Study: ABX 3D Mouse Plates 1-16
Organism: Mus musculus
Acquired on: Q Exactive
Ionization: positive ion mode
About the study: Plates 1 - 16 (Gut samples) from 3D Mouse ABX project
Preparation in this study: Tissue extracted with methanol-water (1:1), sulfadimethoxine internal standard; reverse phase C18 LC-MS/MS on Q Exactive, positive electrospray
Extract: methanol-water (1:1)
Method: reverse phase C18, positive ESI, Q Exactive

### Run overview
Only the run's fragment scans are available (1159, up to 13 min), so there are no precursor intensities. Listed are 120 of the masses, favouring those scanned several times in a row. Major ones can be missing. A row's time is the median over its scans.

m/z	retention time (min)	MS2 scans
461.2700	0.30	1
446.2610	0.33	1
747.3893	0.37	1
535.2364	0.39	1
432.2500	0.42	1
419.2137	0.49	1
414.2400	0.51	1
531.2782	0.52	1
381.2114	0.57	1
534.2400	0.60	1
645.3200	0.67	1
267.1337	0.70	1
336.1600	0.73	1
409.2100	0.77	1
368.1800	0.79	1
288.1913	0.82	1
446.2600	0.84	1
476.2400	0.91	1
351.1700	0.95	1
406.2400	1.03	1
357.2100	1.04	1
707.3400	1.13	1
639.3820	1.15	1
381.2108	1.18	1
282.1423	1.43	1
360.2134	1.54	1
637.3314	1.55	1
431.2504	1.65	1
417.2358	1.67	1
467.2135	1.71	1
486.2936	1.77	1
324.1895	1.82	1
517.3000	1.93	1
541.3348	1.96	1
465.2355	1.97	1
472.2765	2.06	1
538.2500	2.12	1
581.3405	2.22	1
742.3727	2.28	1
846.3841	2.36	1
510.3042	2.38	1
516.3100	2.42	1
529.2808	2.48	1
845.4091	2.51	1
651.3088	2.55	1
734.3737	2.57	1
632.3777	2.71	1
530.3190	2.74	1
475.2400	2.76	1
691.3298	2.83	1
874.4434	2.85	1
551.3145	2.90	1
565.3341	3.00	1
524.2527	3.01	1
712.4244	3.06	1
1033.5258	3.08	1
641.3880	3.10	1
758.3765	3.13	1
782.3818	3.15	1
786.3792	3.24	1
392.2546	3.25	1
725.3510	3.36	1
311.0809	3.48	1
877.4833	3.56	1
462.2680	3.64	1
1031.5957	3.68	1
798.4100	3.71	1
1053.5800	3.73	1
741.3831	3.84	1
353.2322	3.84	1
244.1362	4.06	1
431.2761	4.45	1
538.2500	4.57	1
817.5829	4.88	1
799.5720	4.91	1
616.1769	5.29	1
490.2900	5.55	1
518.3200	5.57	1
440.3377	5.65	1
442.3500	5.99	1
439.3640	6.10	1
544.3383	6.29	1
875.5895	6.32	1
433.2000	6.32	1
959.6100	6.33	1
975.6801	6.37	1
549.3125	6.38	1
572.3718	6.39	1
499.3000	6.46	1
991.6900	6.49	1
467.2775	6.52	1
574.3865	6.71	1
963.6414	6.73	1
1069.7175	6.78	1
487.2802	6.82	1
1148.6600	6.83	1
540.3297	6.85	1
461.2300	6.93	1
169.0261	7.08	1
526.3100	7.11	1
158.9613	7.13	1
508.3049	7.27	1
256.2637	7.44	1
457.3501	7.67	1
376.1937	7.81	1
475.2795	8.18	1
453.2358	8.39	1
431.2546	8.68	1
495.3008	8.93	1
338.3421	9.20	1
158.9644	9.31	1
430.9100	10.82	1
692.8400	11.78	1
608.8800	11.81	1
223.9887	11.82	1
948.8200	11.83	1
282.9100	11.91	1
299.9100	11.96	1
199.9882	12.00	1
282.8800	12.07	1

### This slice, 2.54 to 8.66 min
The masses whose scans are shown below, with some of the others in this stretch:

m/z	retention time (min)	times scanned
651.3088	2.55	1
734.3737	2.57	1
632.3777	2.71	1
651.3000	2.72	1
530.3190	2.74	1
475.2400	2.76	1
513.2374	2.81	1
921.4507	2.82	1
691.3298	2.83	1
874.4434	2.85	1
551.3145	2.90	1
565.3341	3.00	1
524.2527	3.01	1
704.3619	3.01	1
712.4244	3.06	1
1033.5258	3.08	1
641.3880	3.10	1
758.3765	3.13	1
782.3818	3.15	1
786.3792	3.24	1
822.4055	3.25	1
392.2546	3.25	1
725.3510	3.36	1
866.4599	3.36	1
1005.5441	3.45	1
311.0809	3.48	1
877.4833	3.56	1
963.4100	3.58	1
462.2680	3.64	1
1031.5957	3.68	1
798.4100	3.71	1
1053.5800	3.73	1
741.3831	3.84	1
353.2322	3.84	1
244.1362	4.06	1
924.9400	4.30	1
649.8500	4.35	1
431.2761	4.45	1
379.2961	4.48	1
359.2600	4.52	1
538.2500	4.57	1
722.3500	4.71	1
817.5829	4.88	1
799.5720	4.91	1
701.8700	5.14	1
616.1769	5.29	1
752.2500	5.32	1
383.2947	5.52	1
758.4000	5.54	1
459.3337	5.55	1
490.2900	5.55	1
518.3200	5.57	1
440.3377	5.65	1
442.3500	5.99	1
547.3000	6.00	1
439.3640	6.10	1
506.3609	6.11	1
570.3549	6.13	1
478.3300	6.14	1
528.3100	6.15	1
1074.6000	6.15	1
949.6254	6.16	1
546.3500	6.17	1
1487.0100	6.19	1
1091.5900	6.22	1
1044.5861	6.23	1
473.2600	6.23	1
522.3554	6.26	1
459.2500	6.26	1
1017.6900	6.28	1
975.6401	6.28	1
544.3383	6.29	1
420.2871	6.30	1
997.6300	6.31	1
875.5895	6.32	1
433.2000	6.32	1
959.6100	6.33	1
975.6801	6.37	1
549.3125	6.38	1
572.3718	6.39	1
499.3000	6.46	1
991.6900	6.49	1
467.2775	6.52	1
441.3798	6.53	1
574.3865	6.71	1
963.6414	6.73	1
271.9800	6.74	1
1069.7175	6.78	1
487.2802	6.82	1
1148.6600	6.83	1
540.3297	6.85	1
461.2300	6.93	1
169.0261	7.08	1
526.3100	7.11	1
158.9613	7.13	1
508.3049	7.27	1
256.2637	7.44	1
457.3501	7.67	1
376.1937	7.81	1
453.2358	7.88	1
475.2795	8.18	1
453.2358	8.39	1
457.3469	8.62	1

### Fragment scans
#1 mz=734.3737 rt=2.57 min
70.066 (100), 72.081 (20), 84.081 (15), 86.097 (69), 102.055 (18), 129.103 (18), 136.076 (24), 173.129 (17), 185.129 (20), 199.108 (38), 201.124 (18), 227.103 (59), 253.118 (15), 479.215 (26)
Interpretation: C34H52N7O11+; most likely C34H51N7O11 as [M+H]+. No structure assigned. (p = 0.93).
Assigned peaks: m/z 479.215 C22H31N4O8+; m/z 253.118 C12H17N2O4+; m/z 227.103 C10H15N2O4+; m/z 201.124 C9H17N2O3+; m/z 199.108 C9H15N2O3+; m/z 185.129 C9H17N2O2+; m/z 173.129 C8H17N2O2+; m/z 136.076 C8H10NO+; m/z 102.055 C4H8NO2+; m/z 86.097 C5H12N+; m/z 84.081 C5H10N+; m/z 72.081 C4H10N+; m/z 70.066 C4H8N+

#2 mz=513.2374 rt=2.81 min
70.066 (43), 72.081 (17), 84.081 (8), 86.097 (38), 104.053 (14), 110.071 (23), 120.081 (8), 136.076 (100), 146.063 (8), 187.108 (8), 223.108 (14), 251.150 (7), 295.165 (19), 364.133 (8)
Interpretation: C23H37N4O7S+; most likely C23H36N4O7S as [M+H]+. No structure assigned. (p = 0.98).
Assigned peaks: m/z 364.133 C17H22N3O4S+; m/z 295.165 C15H23N2O4+; m/z 223.108 C11H15N2O3+; m/z 187.108 C8H15N2O3+; m/z 146.063 C6H12NOS+; m/z 136.076 C8H10NO+; m/z 120.081 C8H10N+; m/z 110.071 C5H8N3+; m/z 104.053 C4H10NS+; m/z 86.097 C5H12N+; m/z 84.081 C5H10N+; m/z 72.081 C4H10N+; m/z 70.066 C4H8N+

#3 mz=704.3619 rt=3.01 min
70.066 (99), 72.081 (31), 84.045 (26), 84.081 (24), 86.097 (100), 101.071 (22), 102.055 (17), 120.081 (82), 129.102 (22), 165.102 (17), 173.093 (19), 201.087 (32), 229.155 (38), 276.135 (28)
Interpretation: C33H50N7O10+; most likely C33H49N7O10 as [M+H]+. No structure assigned. (p = 0.97).
Assigned peaks: m/z 276.135 C14H18N3O3+; m/z 229.155 C11H21N2O3+; m/z 201.087 C8H13N2O4+; m/z 173.093 C7H13N2O3+; m/z 165.102 C9H13N2O+; m/z 120.081 C8H10N+; m/z 102.055 C4H8NO2+; m/z 101.071 C4H9N2O+; m/z 86.097 C5H12N+; m/z 84.081 C5H10N+; m/z 84.045 C4H6NO+; m/z 72.081 C4H10N+; m/z 70.066 C4H8N+

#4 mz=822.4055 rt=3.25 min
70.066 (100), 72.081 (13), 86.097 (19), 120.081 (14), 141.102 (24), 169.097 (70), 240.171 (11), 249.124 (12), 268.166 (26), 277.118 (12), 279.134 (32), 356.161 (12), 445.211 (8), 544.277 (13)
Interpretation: C41H56N7O11+; most likely C41H55N7O11 as [M+H]+. No structure assigned. (p = 0.95).
Assigned peaks: m/z 279.134 C14H19N2O4+; m/z 277.118 C14H17N2O4+; m/z 268.166 C13H22N3O3+; m/z 249.124 C13H17N2O3+; m/z 240.171 C12H22N3O2+; m/z 169.097 C8H13N2O2+; m/z 141.102 C7H13N2O+; m/z 120.081 C8H10N+; m/z 86.097 C5H12N+; m/z 72.081 C4H10N+; m/z 70.066 C4H8N+

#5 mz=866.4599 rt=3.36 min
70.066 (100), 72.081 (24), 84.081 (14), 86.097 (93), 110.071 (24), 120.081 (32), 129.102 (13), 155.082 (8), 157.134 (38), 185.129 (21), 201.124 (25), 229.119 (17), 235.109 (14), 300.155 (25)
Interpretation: Tentative composition C39H64N9O13+. This ion alone may not settle the call. (p = 0.58).
Assigned peaks: m/z 300.155 C13H22N3O5+; m/z 235.109 C12H15N2O3+; m/z 201.124 C9H17N2O3+; m/z 185.129 C9H17N2O2+; m/z 157.134 C8H17N2O+; m/z 155.082 C7H11N2O2+; m/z 120.081 C8H10N+; m/z 110.071 C5H8N3+; m/z 86.097 C5H12N+; m/z 84.081 C5H10N+; m/z 72.081 C4H10N+; m/z 70.066 C4H8N+

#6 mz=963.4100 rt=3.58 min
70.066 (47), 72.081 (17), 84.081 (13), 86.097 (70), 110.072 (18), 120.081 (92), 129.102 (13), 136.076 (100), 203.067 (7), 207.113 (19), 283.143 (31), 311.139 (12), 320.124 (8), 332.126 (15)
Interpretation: C46H59N8O15+; most likely C46H58N8O15 as [M+H]+. No structure assigned. (p = 0.95). Likely class: Polypeptides.
Assigned peaks: m/z 320.124 C15H18N3O5+; m/z 311.139 C18H19N2O3+; m/z 283.143 C15H17N5O+•; m/z 207.113 C11H15N2O2+; m/z 203.067 C7H11N2O5+; m/z 136.076 C8H10NO+; m/z 120.081 C8H10N+; m/z 110.072 C5H8N3+; m/z 86.097 C5H12N+; m/z 84.081 C5H10N+; m/z 72.081 C4H10N+; m/z 70.066 C4H8N+

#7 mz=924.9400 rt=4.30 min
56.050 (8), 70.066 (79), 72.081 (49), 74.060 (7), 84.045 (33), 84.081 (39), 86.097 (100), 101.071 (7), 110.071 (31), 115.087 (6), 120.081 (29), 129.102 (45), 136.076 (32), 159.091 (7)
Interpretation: Low-mass fragments fit 159.091 C10H11N2+, 136.076 C8H10NO+, 120.081 C8H10N+, 115.087 C5H11N2O+, 110.071 C5H8N3+, 101.071 C4H9N2O+, 86.097 C5H12N+, 84.081 C5H10N+, 84.045 C4H6NO+, 74.060 C3H8NO+, 72.081 C4H10N+, 70.066 C4H8N+, 56.050 C3H6N+. Commonly read as 136.076 (tyrosine immonium), 120.081 (phenylalanine immonium), 110.071 (histidine immonium), though other structures fit. No formula scored well. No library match.

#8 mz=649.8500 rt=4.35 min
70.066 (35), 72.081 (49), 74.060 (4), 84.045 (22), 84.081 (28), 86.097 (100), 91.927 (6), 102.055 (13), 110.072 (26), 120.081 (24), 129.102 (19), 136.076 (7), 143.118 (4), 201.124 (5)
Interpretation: Low-mass fragments fit 136.076 C8H10NO+, 120.081 C8H10N+, 110.072 C5H8N3+, 102.055 C4H8NO2+, 86.097 C5H12N+, 84.081 C5H10N+, 84.045 C4H6NO+, 72.081 C4H10N+, 70.066 C4H8N+. Commonly read as 120.081 (phenylalanine immonium), 110.072 (histidine immonium), 86.097 (leucine or isoleucine immonium), though other structures fit. No formula scored well. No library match.

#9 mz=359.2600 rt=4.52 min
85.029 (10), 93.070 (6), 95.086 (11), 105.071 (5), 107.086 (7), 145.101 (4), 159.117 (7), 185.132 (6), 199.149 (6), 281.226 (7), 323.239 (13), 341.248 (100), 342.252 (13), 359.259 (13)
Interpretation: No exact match. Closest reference: 12-Ketolithocholic acid, CC(CCC(=O)O)C1CCC2C3CCC4CC(O)CCC4(C)C3CC(=O)C12C ([M+H-H2O]+ 373.2737), shifted by -14.0157 (-CH2). That gives C23H35O3+. Treat the relationship as a lead only.
Assigned peaks: m/z 359.259 C23H35O3+ (precursor); m/z 341.248 C23H33O2+ (H2O lost); m/z 199.149 C15H19+; m/z 185.132 C14H17+; m/z 159.117 C12H15+; m/z 145.101 C11H13+; m/z 107.086 C8H11+; m/z 105.071 C8H9+; m/z 95.086 C7H11+; m/z 93.070 C7H9+

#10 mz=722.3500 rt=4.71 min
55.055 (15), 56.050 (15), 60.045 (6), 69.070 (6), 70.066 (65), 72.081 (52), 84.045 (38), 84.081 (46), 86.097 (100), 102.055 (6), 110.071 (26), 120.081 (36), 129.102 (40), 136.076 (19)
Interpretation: Low-mass fragments fit 136.076 C8H10NO+, 120.081 C8H10N+, 110.071 C5H8N3+, 102.055 C4H8NO2+, 86.097 C5H12N+, 84.081 C5H10N+, 84.045 C4H6NO+, 72.081 C4H10N+, 70.066 C4H8N+, 69.070 C5H9+, 60.045 C2H6NO+, 56.050 C3H6N+, 55.055 C4H7+. Commonly read as 136.076 (tyrosine immonium), 120.081 (phenylalanine immonium), 110.071 (histidine immonium), though other structures fit. Ranked ion formulas (unconfirmed): C35H52N3O13+ 0.14. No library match.

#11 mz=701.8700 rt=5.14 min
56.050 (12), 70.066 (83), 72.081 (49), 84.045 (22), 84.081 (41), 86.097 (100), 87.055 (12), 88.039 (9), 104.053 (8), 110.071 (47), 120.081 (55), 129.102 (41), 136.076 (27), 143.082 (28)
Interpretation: Low-mass fragments fit 143.082 C6H11N2O2+, 136.076 C8H10NO+, 120.081 C8H10N+, 110.071 C5H8N3+, 88.039 C3H6NO2+, 87.055 C3H7N2O+, 86.097 C5H12N+, 84.081 C5H10N+, 84.045 C4H6NO+, 72.081 C4H10N+, 70.066 C4H8N+, 56.050 C3H6N+. Commonly read as 136.076 (tyrosine immonium), 120.081 (phenylalanine immonium), 110.071 (histidine immonium), though other structures fit. No formula scored well. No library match.

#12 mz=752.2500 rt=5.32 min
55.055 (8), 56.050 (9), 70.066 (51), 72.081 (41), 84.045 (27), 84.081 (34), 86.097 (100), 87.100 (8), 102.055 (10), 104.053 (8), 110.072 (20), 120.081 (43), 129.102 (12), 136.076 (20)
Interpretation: Low-mass fragments fit 136.076 C8H10NO+, 120.081 C8H10N+, 110.072 C5H8N3+, 102.055 C4H8NO2+, 86.097 C5H12N+, 84.081 C5H10N+, 84.045 C4H6NO+, 72.081 C4H10N+, 70.066 C4H8N+, 56.050 C3H6N+, 55.055 C4H7+. Commonly read as 136.076 (tyrosine immonium), 120.081 (phenylalanine immonium), 110.072 (histidine immonium), though other structures fit. No formula scored well. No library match.

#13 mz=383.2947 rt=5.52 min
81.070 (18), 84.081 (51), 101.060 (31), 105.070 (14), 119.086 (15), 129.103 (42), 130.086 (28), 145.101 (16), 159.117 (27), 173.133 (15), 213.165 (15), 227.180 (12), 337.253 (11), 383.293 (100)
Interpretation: Precursor loses C2H6O to 337.253. Low-mass fragments fit 173.133 C13H17+, 159.117 C12H15+, 145.101 C11H13+, 130.086 C6H12NO2+, 119.086 C9H11+, 105.070 C8H9+, 101.060 C5H9O2+, 84.081 C5H10N+, 81.070 C6H9+. Commonly read as 84.081 (lysine or pipecolate immonium), though other structures fit. No formula scored well. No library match.

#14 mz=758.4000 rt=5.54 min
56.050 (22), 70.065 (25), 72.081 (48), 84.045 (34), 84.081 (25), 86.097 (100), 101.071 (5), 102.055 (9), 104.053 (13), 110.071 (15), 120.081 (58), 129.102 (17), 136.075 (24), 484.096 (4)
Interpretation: Low-mass fragments fit 120.081 C8H10N+, 110.071 C5H8N3+, 102.055 C4H8NO2+, 86.097 C5H12N+, 84.081 C5H10N+, 84.045 C4H6NO+, 72.081 C4H10N+, 70.065 C4H8N+, 56.050 C3H6N+. Commonly read as 120.081 (phenylalanine immonium), 110.071 (histidine immonium), 86.097 (leucine or isoleucine immonium), though other structures fit. Ranked ion formulas (unconfirmed): C44H60N3O4S2+ 0.09. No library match.

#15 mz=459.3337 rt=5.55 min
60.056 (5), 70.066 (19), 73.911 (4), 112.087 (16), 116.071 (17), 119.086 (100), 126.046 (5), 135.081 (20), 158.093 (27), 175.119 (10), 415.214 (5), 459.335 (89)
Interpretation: C26H43N4O3+; most likely C26H42N4O3 as [M+H]+. No structure assigned. (p = 0.77).
Assigned peaks: m/z 459.335 C26H43N4O3+ (precursor); m/z 175.119 C6H15N4O2+; m/z 158.093 C6H12N3O2+; m/z 135.081 C9H11O+; m/z 119.086 C9H11+; m/z 116.071 C5H10NO2+; m/z 112.087 C5H10N3+; m/z 70.066 C4H8N+

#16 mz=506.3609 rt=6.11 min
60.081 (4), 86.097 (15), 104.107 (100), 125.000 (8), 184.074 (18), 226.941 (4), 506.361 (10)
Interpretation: Probably LPC O-18:2, C26H52NO6P, as [M+H]+. (p = 0.78).
Assigned peaks: m/z 506.361 C26H53NO6P+ (precursor); m/z 184.074 C5H15NO4P+; m/z 125.000 C2H6O4P+; m/z 104.107 C5H14NO+; m/z 86.097 C5H12N+; m/z 60.081 C3H10N+

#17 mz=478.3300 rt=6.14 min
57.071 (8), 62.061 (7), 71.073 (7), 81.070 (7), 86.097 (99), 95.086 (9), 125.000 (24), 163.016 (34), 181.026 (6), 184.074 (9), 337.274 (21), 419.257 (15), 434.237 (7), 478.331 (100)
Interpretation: Probably LPC 16:0, C24H50NO7P, as [M+H-H2O]+. (p = 0.80).
Assigned peaks: m/z 478.331 C24H49NO6P+ (precursor); m/z 419.257 C21H40O6P+ (C3H9N lost); m/z 337.274 C21H37O3+; m/z 184.074 C5H15NO4P+; m/z 181.026 C5H10O5P+; m/z 163.016 C5H8O4P+; m/z 125.000 C2H6O4P+; m/z 95.086 C7H11+; m/z 86.097 C5H12N+; m/z 81.070 C6H9+; m/z 62.061 C2H8NO+; m/z 57.071 C4H9+

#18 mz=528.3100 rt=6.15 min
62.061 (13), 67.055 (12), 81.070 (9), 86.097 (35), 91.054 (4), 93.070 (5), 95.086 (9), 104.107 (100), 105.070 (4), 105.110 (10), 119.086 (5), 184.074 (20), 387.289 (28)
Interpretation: Tentative composition C27H47NO7P+. (p = 0.65).
Assigned peaks: m/z 387.289 C25H39O3+; m/z 184.074 C5H15NO4P+; m/z 119.086 C9H11+; m/z 105.070 C8H9+; m/z 104.107 C5H14NO+; m/z 95.086 C7H11+; m/z 93.070 C7H9+; m/z 91.054 C7H7+; m/z 86.097 C5H12N+; m/z 81.070 C6H9+; m/z 67.055 C5H7+; m/z 62.061 C2H8NO+

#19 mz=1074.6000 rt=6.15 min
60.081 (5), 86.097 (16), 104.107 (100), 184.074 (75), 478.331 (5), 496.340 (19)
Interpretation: Low-mass fragments fit 104.107 C5H14NO+, 86.097 C5H12N+. Commonly read as 104.107 (choline), though other structures fit. No formula scored well. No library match.

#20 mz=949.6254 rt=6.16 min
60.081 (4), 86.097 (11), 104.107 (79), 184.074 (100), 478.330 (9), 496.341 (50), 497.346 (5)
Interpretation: Low-mass fragments fit 104.107 C5H14NO+, 86.097 C5H12N+. Commonly read as 104.107 (choline), though other structures fit. No formula scored well. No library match.

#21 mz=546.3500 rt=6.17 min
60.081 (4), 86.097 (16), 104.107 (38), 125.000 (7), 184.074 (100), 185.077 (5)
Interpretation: Low-mass fragments fit 104.107 C5H14NO+, 86.097 C5H12N+. Commonly read as 104.107 (choline), though other structures fit. No formula scored well. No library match.

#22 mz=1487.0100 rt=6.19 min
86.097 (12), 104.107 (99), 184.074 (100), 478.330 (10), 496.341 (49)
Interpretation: Low-mass fragments fit 104.107 C5H14NO+, 86.097 C5H12N+. Commonly read as 104.107 (choline), though other structures fit. No formula scored well. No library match.

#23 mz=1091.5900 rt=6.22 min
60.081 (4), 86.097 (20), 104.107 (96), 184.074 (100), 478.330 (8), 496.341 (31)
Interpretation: Low-mass fragments fit 104.107 C5H14NO+, 86.097 C5H12N+. Commonly read as 104.107 (choline), though other structures fit. No formula scored well. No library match.

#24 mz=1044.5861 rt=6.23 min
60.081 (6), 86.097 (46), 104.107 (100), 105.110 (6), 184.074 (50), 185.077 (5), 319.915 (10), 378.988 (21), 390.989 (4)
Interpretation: Low-mass fragments fit 104.107 C5H14NO+, 86.097 C5H12N+, 60.081 C3H10N+. Commonly read as 104.107 (choline), though other structures fit. No formula scored well. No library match.

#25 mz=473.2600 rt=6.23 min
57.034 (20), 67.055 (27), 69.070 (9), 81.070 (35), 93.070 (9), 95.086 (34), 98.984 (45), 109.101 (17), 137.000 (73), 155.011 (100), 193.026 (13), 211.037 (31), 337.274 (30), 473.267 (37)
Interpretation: Low-mass fragments fit 109.101 C8H13+, 95.086 C7H11+, 93.070 C7H9+, 81.070 C6H9+, 69.070 C5H9+, 67.055 C5H7+, 57.034 C3H5O+. No formula scored well. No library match.

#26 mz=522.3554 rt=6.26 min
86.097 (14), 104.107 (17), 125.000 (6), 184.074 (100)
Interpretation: Lipid: LPC 18:1 (C26H52NO7P, [M+H]+).
Assigned peaks: m/z 184.074 C5H15NO4P+; m/z 125.000 C2H6O4P+; m/z 104.107 C5H14NO+; m/z 86.097 C5H12N+

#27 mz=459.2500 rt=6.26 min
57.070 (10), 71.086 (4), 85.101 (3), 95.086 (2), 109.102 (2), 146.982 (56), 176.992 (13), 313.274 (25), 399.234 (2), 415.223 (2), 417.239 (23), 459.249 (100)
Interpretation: Tentative composition C21H41NaO7P+. A better scan would help confirm this. (p = 0.69).
Assigned peaks: m/z 459.249 C21H41NaO7P+ (precursor); m/z 417.239 C19H39NaO6P+ (C2H2O lost); m/z 415.223 C19H37NaO6P+ (C2H4O lost); m/z 313.274 C19H37O3+; m/z 176.992 C3H7NaO5P+; m/z 146.982 C2H5NaO4P+; m/z 109.102 C8H13+; m/z 95.086 C7H11+; m/z 85.101 C6H13+; m/z 71.086 C5H11+; m/z 57.070 C4H9+
Ranked candidates for C21H41O7P [M+Na]+: C=COP(=O)(O)OCC(O)COC(=O)CCCCCCCCCCCCCCC, p=7%; 1-octadecanoylglycerone 3-phosphate, CCCCCCCCCCCCCCCCCC(=O)OCC(=O)COP(=O)(O)O, p=4%; other, p=89%

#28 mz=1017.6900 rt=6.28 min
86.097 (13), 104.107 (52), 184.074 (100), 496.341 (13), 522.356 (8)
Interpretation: Low-mass fragments fit 104.107 C5H14NO+, 86.097 C5H12N+. Commonly read as 104.107 (choline), though other structures fit. No formula scored well. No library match.

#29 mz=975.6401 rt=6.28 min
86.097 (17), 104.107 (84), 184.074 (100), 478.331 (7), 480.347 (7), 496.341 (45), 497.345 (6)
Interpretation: Low-mass fragments fit 104.107 C5H14NO+, 86.097 C5H12N+. Commonly read as 104.107 (choline), though other structures fit. No formula scored well. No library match.

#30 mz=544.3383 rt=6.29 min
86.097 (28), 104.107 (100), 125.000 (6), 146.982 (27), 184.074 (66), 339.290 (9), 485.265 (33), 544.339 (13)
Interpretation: Elutes with scan 26, and together they fit one molecule, C26H52NO7P, as [M+H]+ there and [M+Na]+ here. The ion is then C26H52NNaO7P+.
Assigned peaks: m/z 544.339 C26H52NNaO7P+ (precursor); m/z 485.265 C23H43NaO7P+ (C3H9N lost); m/z 339.290 C21H39O3+; m/z 146.982 C2H5NaO4P+; m/z 104.107 C5H14NO+; m/z 86.097 C5H12N+

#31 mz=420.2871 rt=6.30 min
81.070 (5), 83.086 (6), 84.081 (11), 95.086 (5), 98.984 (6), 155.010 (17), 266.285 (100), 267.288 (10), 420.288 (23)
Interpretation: A weak lead: LPE O-16:1, C21H44NO6P, [M+H-H2O]+. This ion alone may not settle the call. (p = 0.51).
Assigned peaks: m/z 420.288 C21H43NO5P+ (precursor); m/z 266.285 C18H36N+; m/z 155.010 C3H8O5P+; m/z 98.984 H4O4P+; m/z 95.086 C7H11+; m/z 84.081 C5H10N+; m/z 83.086 C6H11+; m/z 81.070 C6H9+

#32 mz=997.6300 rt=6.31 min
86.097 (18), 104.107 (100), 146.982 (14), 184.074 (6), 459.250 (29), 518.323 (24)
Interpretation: Low-mass fragments fit 104.107 C5H14NO+, 86.097 C5H12N+. Commonly read as 104.107 (choline), though other structures fit. No formula scored well. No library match.

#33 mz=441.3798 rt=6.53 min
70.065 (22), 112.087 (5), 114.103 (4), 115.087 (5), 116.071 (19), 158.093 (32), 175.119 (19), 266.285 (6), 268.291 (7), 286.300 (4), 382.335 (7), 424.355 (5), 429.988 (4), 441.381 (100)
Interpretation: Level 3: C24H48N4O3 | [M+H]+ | CCCCCCCCCCCCCCCCCC(=O)NC(CCCN=C(N)N)C(=O)O or isomer Chain isomers are possible.
Assigned peaks: m/z 441.381 C24H49N4O3+ (precursor); m/z 424.355 C24H46N3O3+ (NH3 lost); m/z 175.119 C6H15N4O2+; m/z 158.093 C6H12N3O2+; m/z 116.071 C5H10NO2+; m/z 115.087 C5H11N2O+; m/z 114.103 C5H12N3+; m/z 112.087 C5H10N3+; m/z 70.065 C4H8N+

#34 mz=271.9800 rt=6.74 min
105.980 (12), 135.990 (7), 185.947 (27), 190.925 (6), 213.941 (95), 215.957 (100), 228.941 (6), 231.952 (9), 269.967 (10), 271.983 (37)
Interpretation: Likely inorganic or metal-containing ion. (p = 0.80)

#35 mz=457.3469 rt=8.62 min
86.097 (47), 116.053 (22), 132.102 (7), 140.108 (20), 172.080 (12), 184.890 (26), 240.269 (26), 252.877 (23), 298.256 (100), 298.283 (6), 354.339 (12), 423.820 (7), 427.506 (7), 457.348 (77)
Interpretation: C25H49N2O3S+; most likely C25H48N2O3S as [M+H]+. No structure assigned. (p = 0.92).
Assigned peaks: m/z 457.348 C25H49N2O3S+ (precursor); m/z 298.256 C18H36NS+; m/z 240.269 C16H34N+; m/z 172.080 C8H14NOS+; m/z 140.108 C8H14NO+; m/z 132.102 C6H14NO2+; m/z 116.053 C5H10NS+; m/z 86.097 C5H12N+

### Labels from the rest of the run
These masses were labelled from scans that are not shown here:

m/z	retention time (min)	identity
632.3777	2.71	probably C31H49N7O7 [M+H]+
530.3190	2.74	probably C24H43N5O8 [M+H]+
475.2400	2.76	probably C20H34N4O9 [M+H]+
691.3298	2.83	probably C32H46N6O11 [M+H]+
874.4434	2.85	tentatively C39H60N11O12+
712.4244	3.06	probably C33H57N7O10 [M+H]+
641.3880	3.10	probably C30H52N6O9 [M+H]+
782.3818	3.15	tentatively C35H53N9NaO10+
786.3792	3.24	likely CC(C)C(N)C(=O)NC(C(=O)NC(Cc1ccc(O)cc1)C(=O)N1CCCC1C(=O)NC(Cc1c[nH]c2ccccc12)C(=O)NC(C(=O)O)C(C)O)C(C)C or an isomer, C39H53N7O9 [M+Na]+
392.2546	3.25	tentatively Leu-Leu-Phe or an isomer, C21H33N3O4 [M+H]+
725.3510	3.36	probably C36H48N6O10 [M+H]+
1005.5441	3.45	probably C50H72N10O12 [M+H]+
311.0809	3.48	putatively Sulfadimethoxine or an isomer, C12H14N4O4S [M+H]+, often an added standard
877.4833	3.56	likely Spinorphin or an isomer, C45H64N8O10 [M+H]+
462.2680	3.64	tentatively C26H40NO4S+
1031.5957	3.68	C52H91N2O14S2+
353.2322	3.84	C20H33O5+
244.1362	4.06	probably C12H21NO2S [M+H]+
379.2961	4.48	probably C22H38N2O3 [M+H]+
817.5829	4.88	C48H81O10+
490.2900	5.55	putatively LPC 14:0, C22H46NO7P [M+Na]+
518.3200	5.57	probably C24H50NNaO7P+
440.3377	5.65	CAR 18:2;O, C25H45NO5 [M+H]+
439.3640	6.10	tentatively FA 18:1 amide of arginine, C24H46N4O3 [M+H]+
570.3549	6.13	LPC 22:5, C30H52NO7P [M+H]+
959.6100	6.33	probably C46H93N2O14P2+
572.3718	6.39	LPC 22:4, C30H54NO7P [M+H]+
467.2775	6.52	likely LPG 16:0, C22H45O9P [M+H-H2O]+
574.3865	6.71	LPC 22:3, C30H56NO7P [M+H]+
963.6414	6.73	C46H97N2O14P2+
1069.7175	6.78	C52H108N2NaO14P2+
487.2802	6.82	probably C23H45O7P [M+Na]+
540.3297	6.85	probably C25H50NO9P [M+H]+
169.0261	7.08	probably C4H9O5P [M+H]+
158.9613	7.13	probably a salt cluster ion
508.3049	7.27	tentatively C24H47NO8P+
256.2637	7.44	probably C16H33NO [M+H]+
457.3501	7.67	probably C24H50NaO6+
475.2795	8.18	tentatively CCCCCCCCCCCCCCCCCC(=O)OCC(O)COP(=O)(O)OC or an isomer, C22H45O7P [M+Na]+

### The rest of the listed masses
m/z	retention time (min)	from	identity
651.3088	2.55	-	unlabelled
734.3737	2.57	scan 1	probably C34H51N7O11 [M+H]+
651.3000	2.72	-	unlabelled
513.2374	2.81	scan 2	probably C23H36N4O7S [M+H]+
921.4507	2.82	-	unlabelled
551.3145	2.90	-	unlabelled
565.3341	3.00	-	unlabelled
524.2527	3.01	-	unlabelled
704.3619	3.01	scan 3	probably C33H49N7O10 [M+H]+
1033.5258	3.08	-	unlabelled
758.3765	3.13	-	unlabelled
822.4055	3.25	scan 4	probably C41H55N7O11 [M+H]+
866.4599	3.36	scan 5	tentatively C39H64N9O13+
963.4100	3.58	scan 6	probably C46H58N8O15 [M+H]+
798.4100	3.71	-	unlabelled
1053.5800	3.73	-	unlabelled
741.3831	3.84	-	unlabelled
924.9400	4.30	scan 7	unlabelled
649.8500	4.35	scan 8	unlabelled
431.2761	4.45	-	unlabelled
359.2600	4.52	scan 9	C23H35O3+
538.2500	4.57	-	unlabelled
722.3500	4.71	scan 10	unlabelled
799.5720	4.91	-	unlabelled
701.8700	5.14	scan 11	unlabelled
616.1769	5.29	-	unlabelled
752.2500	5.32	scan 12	unlabelled
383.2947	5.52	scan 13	unlabelled
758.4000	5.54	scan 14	unlabelled
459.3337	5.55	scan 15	probably C26H42N4O3 [M+H]+
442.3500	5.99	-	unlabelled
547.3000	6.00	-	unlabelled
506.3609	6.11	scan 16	likely LPC O-18:2, C26H52NO6P [M+H]+
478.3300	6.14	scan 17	likely LPC 16:0, C24H50NO7P [M+H-H2O]+
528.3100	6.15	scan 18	tentatively C27H47NO7P+
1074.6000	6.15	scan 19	unlabelled
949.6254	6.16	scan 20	unlabelled
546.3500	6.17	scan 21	unlabelled
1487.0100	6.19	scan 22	unlabelled
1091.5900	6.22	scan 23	unlabelled
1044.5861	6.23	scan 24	unlabelled
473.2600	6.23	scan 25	unlabelled
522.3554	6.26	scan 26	LPC 18:1, C26H52NO7P [M+H]+
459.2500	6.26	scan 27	tentatively C21H41NaO7P+
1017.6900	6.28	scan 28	unlabelled
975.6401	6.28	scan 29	unlabelled
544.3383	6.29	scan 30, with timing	probably [M+Na]+ of the molecule that gives 522.3554 (LPC 18:1)
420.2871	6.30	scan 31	tentatively LPE O-16:1, C21H44NO6P [M+H-H2O]+
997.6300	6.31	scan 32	unlabelled
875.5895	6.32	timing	probably [2M+H]+ of the molecule that gives 420.2871 (tentatively LPE O-16:1)
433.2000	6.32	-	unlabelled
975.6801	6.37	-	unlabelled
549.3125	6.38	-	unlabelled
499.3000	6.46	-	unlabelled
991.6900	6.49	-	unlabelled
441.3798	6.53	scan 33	tentatively CCCCCCCCCCCCCCCCCC(=O)NC(CCCN=C(N)N)C(=O)O or an isomer, C24H48N4O3 [M+H]+
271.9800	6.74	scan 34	probably an inorganic or metal-containing ion
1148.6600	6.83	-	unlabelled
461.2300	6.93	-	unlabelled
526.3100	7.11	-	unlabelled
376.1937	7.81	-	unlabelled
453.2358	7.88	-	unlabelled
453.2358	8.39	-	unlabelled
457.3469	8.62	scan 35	probably C25H48N2O3S [M+H]+

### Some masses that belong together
- At 6.26 min, 2 masses probably come from one molecule, LPC 18:1 (C26H52NO7P): 522.3554 [M+H]+ and 544.3383 [M+Na]+.
- At 6.30 min, 2 masses probably come from one molecule, tentatively LPE O-16:1 (C21H44NO6P): 420.2871 [M+H-H2O]+ and 875.5895 [2M+H]+.